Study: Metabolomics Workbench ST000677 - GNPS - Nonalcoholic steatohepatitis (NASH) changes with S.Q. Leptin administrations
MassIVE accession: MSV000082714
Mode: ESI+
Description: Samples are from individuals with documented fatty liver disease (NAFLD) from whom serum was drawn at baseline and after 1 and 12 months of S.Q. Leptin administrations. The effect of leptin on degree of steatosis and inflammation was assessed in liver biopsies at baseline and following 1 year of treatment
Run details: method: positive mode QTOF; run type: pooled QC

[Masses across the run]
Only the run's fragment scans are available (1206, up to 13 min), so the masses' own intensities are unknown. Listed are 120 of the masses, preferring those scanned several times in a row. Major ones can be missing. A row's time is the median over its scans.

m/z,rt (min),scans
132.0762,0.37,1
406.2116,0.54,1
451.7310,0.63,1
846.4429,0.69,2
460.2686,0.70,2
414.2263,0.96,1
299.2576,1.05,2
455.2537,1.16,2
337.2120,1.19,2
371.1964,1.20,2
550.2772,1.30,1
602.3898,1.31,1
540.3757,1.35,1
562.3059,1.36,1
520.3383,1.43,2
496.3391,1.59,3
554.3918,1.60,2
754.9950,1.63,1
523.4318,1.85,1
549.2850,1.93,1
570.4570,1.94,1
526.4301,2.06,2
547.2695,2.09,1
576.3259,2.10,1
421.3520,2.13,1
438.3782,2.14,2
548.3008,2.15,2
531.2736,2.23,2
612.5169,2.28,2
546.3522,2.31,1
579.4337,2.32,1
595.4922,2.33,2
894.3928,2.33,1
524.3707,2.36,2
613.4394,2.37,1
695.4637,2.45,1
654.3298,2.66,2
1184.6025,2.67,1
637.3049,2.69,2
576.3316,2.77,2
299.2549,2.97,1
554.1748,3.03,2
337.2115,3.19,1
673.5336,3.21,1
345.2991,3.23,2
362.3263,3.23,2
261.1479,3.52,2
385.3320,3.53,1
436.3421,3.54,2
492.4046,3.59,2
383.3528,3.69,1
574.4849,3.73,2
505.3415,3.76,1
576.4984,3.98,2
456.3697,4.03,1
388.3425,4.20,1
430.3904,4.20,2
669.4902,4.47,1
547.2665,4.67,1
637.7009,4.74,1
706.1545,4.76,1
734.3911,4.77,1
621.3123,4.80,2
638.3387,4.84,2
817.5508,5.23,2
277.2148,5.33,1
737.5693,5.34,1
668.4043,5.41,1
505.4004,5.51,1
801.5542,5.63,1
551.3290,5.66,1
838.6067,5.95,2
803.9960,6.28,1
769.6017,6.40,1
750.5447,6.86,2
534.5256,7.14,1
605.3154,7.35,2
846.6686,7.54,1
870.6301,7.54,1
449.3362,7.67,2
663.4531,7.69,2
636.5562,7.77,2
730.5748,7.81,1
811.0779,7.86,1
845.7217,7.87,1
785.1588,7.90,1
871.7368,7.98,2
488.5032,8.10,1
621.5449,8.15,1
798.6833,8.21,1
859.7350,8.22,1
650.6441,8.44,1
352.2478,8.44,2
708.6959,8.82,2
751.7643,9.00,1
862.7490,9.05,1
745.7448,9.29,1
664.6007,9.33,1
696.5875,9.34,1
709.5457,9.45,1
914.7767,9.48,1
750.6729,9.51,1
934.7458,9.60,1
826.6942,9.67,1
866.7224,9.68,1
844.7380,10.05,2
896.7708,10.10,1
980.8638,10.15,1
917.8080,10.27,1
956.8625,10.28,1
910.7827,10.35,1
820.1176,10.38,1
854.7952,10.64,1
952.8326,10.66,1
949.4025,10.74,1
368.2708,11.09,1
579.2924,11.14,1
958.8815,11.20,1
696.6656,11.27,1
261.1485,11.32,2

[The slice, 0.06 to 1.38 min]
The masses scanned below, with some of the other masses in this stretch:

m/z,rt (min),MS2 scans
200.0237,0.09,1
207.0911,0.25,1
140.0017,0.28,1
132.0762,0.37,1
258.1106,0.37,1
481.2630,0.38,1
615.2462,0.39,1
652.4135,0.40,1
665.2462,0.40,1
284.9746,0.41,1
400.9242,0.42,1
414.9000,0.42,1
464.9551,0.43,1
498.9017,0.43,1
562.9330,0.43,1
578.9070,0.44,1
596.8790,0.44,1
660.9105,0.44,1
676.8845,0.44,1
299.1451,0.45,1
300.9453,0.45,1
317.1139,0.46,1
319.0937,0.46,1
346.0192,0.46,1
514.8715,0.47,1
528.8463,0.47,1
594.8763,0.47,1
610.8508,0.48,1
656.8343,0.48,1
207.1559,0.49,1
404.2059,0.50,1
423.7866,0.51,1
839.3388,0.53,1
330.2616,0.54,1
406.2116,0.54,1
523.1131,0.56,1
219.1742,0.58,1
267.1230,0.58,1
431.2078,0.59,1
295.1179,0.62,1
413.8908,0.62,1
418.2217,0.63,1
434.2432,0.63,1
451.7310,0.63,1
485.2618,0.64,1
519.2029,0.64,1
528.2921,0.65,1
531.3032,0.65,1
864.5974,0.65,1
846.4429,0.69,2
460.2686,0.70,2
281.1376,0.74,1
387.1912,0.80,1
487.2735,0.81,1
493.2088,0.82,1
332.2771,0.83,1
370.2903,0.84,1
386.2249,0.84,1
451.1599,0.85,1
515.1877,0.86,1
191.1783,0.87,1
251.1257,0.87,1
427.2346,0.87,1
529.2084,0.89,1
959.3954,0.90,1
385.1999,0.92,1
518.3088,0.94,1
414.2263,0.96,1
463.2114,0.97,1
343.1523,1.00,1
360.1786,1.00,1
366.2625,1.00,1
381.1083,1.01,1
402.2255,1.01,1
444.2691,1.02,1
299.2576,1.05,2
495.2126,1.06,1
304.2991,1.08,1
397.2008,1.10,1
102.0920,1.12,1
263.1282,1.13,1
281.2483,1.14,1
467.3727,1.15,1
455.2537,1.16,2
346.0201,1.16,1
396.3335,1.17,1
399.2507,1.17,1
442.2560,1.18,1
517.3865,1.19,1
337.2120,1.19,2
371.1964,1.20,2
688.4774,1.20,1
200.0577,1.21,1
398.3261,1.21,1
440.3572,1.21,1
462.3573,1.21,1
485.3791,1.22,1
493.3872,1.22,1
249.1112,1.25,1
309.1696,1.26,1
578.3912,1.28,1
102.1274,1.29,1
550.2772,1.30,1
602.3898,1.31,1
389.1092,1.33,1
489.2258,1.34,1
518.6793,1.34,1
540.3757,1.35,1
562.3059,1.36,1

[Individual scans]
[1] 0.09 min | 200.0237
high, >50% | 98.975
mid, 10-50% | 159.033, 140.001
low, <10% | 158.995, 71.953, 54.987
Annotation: Likely calcium adduct ion: CaC6H10NO4+.

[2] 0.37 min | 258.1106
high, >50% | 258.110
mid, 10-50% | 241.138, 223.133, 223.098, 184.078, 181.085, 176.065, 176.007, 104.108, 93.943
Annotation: Ion formula probably C8H21NO6P+.

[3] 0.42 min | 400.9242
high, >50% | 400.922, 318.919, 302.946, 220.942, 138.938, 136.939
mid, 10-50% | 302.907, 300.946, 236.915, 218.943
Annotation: Reads as inorganic or metal-containing ion.

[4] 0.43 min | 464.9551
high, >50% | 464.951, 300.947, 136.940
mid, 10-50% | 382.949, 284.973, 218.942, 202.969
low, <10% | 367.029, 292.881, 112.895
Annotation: Reads as inorganic or metal-containing ion.

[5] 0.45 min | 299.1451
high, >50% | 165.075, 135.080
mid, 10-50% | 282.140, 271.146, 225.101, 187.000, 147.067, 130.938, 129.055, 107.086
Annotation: Small ions: 129.055 C6H9O3+, 107.086 C8H11+.

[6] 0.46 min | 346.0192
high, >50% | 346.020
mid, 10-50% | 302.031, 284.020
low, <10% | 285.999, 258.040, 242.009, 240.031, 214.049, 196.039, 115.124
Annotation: Reads as metal adduct ion.

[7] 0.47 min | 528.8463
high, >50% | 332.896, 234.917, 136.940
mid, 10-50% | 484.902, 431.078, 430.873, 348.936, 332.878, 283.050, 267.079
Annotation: Reads as inorganic or metal-containing ion.

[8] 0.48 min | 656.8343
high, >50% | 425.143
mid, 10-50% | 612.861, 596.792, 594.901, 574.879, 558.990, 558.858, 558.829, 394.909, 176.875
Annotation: Reads as inorganic or metal-containing ion.

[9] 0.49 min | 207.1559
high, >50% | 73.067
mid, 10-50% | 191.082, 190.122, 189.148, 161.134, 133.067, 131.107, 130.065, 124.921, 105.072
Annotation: No confident match or formula.

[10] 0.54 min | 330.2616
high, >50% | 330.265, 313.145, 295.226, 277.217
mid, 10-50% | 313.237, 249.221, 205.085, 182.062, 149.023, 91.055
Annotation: Unassigned.

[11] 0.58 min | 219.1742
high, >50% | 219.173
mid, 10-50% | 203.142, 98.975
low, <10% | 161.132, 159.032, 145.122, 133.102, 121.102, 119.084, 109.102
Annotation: Small ions: 161.132 C12H17+, 109.102 C8H13+.

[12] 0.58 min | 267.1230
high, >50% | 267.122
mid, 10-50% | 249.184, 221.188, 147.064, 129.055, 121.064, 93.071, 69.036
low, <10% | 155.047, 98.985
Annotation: Losses from the precursor: C6H10O4 to 121.064. Small ions: 129.055 C6H9O3+, 93.071 C7H9+.

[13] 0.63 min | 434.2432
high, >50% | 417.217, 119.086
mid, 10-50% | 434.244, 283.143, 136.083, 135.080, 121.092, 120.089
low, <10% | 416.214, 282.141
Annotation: Candidate ion formulas, none certain: C26H32N3O3+ 0.83. The first would be C26H31N3O3 as [M+H]+. If C26H32N3O3+: fragments: 417.217 C26H29N2O3+, 283.143 C17H19N2O2+, 135.080 C9H11O+, 119.086 C9H11+. Losses from the precursor: NH3 to 417.217.

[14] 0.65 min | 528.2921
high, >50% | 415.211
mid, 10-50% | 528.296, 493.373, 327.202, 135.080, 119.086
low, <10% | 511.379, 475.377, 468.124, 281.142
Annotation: Candidate ion formulas, none certain: C28H43NNaO7+ 0.09. Small ions: 119.086 C9H11+.

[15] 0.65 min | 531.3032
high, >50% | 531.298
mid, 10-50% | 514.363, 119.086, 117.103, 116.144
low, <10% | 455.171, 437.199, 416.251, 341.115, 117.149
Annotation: Small ions: 119.086 C9H11+, 117.103 C5H13N2O+, 116.144 C7H18N+.

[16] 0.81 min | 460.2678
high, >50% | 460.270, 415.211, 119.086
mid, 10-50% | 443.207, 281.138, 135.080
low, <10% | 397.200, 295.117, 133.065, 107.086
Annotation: Ion formula probably C26H38NO6+.
Fragment ions: 119.086 C9H11+; 135.080 C9H11O+; 281.138 C15H21O5+; 415.211 C24H31O6+ loss of C2H7N; 460.270 C26H38NO6+ precursor

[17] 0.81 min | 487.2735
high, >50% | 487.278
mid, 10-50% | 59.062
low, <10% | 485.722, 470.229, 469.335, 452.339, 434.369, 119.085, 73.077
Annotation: Small ions: 119.085 C9H11+, 73.077 C3H9N2+.

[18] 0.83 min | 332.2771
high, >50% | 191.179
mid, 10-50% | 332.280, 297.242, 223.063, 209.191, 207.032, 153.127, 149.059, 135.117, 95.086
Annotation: C18H38NO4+; most likely C18H34O4 as [M+NH4]+. No structure assigned.

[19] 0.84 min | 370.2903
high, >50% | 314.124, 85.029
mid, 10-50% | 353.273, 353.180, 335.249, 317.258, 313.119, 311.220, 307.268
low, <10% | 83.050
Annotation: Small ions: 85.029 C4H5O2+, 83.050 C5H7O+.

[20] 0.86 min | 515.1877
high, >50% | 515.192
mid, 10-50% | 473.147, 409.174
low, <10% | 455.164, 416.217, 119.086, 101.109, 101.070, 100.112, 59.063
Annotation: Small ions: 119.086 C9H11+, 100.112 C6H14N+.

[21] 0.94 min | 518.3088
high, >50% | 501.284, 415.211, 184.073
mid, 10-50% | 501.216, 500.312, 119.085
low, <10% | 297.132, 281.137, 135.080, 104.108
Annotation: Candidate ion formulas, none certain: C27H45NNaO7+ 0.60; C29H44NO7+ 0.34. The first would be C27H45NO7 as [M+Na]+. If C27H45NNaO7+: fragments: 501.284 C27H42NaO7+, 415.211 C22H32NaO6+, 135.080 C9H11O+, 119.085 C9H11+, 104.108 C5H14NO+. Losses from the precursor: NH3 to 501.284.

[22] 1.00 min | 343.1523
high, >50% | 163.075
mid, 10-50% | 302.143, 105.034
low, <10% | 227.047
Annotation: Tentatively Di(propylene glycol) dibenzoate, CC(COCC(C)OC(=O)c1ccccc1)OC(=O)c1ccccc1 (C20H22O5, [M+H]+). Class: Benzene and substituted derivatives.
Fragment ions: 105.034 C7H5O+; 163.075 C10H11O2+
Ranked candidates for C20H22O5 [M+H]+: Di(propylene glycol) dibenzoate, CC(COCC(C)OC(=O)c1ccccc1)OC(=O)c1ccccc1 (0.69); 2-(2-benzoyloxypropoxy)propyl benzoate, CC(COC(=O)c1ccccc1)OCC(C)OC(=O)c1ccccc1 (0.09); 3-(3-benzoyloxypropoxy)propyl benzoate, O=C(OCCCOCCCOC(=O)c1ccccc1)c1ccccc1 (0.08); 2-(1-benzoyloxypropan-2-yloxy)propyl benzoate, CC(COC(=O)c1ccccc1)OC(C)COC(=O)c1ccccc1 (0.08); other (0.06)

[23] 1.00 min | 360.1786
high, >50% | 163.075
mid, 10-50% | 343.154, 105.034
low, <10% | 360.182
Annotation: Comes out with scan 22, and the two masses fit one molecule, C20H22O5, as [M+H]+ there and [M+NH4]+ here. [M+NH4]+ of C20H22O5; a weak lead is Di(propylene glycol) dibenzoate, CC(COCC(C)OC(=O)c1ccccc1)OC(=O)c1ccccc1 or something close to it.
Fragment ions: 105.034 C7H5O+; 163.075 C10H11O2+; 343.154 C20H23O5+ loss of NH3; 360.182 C20H26NO5+ precursor
Ranked candidates for C20H22O5 [M+NH4]+: Di(propylene glycol) dibenzoate, CC(COCC(C)OC(=O)c1ccccc1)OC(=O)c1ccccc1 (0.40); 3-(3-benzoyloxypropoxy)propyl benzoate, O=C(OCCCOCCCOC(=O)c1ccccc1)c1ccccc1 (0.08); 2-(2-benzoyloxypropoxy)propyl benzoate, CC(COC(=O)c1ccccc1)OCC(C)OC(=O)c1ccccc1 (0.04); 2-(1-benzoyloxypropan-2-yloxy)propyl benzoate, CC(COC(=O)c1ccccc1)OC(C)COC(=O)c1ccccc1 (0.03); other (0.45)

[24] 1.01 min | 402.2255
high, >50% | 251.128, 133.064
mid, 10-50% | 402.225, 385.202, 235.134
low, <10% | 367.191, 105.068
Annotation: Ion formula probably C23H32NO5+.
Fragment ions: 133.064 C9H9O+; 235.134 C14H19O3+; 251.128 C14H19O4+; 385.202 C23H29O5+ loss of NH3; 402.225 C23H32NO5+ precursor

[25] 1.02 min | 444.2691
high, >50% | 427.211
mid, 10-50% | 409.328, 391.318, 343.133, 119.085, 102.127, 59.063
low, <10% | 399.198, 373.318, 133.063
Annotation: Small ions: 119.085 C9H11+, 102.127 C6H16N+.

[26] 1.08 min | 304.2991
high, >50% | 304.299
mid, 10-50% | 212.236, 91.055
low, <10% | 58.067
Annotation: Ion formula probably C21H38N+. This spectrum alone may not be enough to confirm it.
Fragment ions: 212.236 C14H30N+ loss of C7H8; 304.299 C21H38N+ precursor
Ranked candidates for C21H38N [M]+: Benzododecinium, CCCCCCCCCCCC[N+](C)(C)Cc1ccccc1 (0.54); other (0.46)

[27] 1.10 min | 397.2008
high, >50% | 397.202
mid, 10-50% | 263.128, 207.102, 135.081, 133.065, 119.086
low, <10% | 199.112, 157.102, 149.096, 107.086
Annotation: Ion formula probably C24H29O5+.
Fragment ions: 107.086 C8H11+; 119.086 C9H11+; 133.065 C9H9O+; 135.081 C9H11O+; 149.096 C10H13O+; 157.102 C12H13+; 199.112 C14H15O+; 207.102 C12H15O3+; 263.128 C15H19O4+; 397.202 C24H29O5+ precursor
Ranked candidates for C24H30O6 [M+H-H2O]+: Dimethyldibenzylidene sorbitol, Cc1ccc(C2OC3COC(c4ccc(C)c(C)c4)OC3C(C(O)CO)O2)cc1C (0.10); Cc1cc(C)cc(C2OC3COC(c4cc(C)cc(C)c4)OC3C(C(O)CO)O2)c1 (0.03); other (0.87)

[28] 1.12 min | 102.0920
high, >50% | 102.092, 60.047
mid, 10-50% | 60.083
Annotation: Ion formula probably C5H12NO+.

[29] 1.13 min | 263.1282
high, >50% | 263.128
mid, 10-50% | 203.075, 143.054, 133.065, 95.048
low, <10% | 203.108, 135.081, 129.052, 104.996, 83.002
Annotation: Small ions: 135.081 C9H11O+.

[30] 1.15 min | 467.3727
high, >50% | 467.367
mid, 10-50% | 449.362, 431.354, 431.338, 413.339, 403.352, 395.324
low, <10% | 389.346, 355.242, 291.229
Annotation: Losses from the precursor: H2O to 449.362.

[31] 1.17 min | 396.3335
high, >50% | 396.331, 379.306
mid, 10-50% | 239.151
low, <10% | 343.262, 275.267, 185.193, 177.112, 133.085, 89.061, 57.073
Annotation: Losses from the precursor: NH3 to 379.306.

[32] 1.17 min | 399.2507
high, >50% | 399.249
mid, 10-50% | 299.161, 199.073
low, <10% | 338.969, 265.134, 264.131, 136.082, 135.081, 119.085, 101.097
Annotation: Likely Tri(butoxyethyl)phosphate, CCCCOCCOP(=O)(OCCOCCCC)OCCOCCCC or a close isomer (C18H39O7P, [M+H]+).
Fragment ions: 119.085 C9H11+; 135.081 C9H11O+; 199.073 C6H16O5P+; 299.161 C12H28O6P+; 399.249 C18H40O7P+ precursor
Ranked candidates for C18H39O7P [M+H]+: Tri(butoxyethyl)phosphate, CCCCOCCOP(=O)(OCCOCCCC)OCCOCCCC (0.55); tris[1-(2-methylpropoxy)ethyl] phosphate, CC(C)COC(C)OP(=O)(OC(C)OCC(C)C)OC(C)OCC(C)C (0.11); other (0.34)

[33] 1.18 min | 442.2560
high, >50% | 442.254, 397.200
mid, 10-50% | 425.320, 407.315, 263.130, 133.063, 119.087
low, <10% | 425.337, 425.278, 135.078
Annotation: Losses from the precursor: C2H7N to 397.200.

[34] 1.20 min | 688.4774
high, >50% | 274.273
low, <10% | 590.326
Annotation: Candidate ion formulas, none certain: C40H66NO8+ 0.30.

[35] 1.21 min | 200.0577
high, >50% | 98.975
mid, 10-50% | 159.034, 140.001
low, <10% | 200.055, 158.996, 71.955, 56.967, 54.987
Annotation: Likely calcium adduct ion: CaC7H14NO3+.

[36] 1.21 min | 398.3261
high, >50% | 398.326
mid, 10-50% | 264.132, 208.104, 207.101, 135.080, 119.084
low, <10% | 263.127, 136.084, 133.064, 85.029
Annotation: Ion formula probably C23H44NO4+.

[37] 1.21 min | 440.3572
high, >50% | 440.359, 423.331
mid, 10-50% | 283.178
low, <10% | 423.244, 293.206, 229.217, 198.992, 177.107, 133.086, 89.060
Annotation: Losses from the precursor: NH3 to 423.331. Small ions: 133.086 C6H13O3+, 89.060 C4H9O2+.

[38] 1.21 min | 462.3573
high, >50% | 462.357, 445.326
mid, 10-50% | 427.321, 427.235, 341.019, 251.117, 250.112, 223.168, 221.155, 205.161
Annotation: Ion formula probably C28H48NO4+. A better scan would help confirm this.

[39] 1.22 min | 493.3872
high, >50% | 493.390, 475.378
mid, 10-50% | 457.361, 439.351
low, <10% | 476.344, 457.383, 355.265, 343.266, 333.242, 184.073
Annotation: Ion formula probably C30H53O5+.

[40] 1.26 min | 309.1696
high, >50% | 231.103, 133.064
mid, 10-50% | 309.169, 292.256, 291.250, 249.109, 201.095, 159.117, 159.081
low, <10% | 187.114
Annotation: C17H25O5+; most likely C17H24O5 as [M+H]+. No structure assigned.
Fragment ions: 133.064 C9H9O+; 159.081 C11H11O+; 159.117 C12H15+; 231.103 C14H15O3+; 309.169 C17H25O5+ precursor

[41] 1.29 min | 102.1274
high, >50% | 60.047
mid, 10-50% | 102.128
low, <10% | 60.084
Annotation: Ion formula probably C6H16N+. May be an in-source fragment.

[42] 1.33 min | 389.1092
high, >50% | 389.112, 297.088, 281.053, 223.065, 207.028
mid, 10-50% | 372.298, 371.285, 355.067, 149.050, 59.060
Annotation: Small ions: 59.060 C2H7N2+.

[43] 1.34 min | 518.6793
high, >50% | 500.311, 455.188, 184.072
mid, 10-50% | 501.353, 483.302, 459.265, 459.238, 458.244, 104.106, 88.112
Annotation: Small ions: 88.112 C5H14N+.

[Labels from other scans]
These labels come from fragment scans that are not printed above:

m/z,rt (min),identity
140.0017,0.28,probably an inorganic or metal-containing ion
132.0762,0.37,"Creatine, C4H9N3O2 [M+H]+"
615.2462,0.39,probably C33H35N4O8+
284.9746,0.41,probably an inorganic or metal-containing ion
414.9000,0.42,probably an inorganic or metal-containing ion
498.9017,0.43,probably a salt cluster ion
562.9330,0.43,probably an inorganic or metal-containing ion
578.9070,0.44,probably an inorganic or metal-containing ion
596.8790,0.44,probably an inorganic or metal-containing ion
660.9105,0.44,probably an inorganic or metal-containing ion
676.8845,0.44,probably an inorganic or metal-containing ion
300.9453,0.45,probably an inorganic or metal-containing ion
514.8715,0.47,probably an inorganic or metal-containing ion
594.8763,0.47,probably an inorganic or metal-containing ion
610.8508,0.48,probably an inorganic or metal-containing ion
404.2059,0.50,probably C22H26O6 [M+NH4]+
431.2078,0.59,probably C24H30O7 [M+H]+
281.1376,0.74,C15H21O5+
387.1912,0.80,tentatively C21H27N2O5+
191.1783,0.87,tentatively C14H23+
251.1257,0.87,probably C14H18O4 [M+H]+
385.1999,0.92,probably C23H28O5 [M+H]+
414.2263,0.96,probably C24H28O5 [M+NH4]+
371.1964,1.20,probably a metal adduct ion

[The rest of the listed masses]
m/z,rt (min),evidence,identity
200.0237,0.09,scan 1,probably a calcium adduct ion
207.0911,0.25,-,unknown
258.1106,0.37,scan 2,tentatively C8H21NO6P+
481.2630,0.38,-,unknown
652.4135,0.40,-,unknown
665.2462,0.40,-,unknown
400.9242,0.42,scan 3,probably an inorganic or metal-containing ion
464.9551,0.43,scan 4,probably an inorganic or metal-containing ion
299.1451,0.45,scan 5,unknown
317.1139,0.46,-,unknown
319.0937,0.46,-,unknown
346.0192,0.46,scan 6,probably a metal adduct ion
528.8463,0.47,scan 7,probably an inorganic or metal-containing ion
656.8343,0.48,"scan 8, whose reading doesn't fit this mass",unknown
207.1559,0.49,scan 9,unknown
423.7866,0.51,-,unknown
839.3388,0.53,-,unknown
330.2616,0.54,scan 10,unknown
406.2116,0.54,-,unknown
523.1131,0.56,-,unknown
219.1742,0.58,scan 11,unknown
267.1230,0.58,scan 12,unknown
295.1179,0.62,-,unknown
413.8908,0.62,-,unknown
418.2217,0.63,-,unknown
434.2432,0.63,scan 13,unknown
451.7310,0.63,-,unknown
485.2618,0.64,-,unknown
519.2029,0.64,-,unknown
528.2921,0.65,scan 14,unknown
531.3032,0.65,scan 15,unknown
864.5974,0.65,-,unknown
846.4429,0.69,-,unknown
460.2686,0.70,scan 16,tentatively C26H38NO6+
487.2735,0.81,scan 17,unknown
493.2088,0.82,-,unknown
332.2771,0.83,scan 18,probably C18H34O4 [M+NH4]+
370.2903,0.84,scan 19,unknown
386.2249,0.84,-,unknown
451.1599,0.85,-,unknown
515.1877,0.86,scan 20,unknown
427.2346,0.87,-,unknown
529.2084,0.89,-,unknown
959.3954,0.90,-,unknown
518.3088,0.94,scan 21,unknown
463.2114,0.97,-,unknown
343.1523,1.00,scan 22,"tentatively Di(propylene glycol) dibenzoate, C20H22O5 [M+H]+, usually a lab contaminant"
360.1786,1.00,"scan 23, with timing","probably [M+NH4]+ of the molecule that gives 343.1523 (tentatively Di(propylene glycol) dibenzoate), usually a lab contaminant"
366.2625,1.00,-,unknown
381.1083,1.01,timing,"probably [M+K]+ of the molecule that gives 343.1523 (tentatively Di(propylene glycol) dibenzoate), usually a lab contaminant"
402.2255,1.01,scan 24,tentatively C23H32NO5+
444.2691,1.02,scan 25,unknown
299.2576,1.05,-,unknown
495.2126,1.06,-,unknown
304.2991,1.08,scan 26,tentatively C21H38N+
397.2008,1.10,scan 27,tentatively C24H29O5+
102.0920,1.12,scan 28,tentatively C5H12NO+
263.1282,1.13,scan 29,unknown
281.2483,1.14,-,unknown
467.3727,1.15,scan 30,unknown
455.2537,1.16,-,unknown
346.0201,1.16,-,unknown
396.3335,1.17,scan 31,unknown
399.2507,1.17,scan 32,"likely Tri(butoxyethyl)phosphate or an isomer, C18H39O7P [M+H]+, usually a lab contaminant"
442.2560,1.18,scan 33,unknown
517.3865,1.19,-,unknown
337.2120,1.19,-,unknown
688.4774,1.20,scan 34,unknown
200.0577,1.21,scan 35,probably a calcium adduct ion
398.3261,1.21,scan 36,tentatively C23H44NO4+
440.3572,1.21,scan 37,unknown
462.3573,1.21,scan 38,tentatively C28H48NO4+
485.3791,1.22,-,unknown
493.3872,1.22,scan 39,tentatively C30H53O5+
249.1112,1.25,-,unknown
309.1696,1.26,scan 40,probably C17H24O5 [M+H]+
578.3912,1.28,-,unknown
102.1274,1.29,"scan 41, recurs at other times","tentatively C6H16N+ (perhaps background, or a peak's tail)"
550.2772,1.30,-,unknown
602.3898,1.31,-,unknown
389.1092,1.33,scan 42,unknown
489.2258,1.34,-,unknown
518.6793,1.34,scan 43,unknown
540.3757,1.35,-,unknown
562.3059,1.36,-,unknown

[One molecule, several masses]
- At 1.00 min, 3 masses probably come from one molecule, tentatively Di(propylene glycol) dibenzoate (C20H22O5), usually a lab contaminant: 343.1523 [M+H]+, 360.1786 [M+NH4]+ and 381.1083 [M+K]+.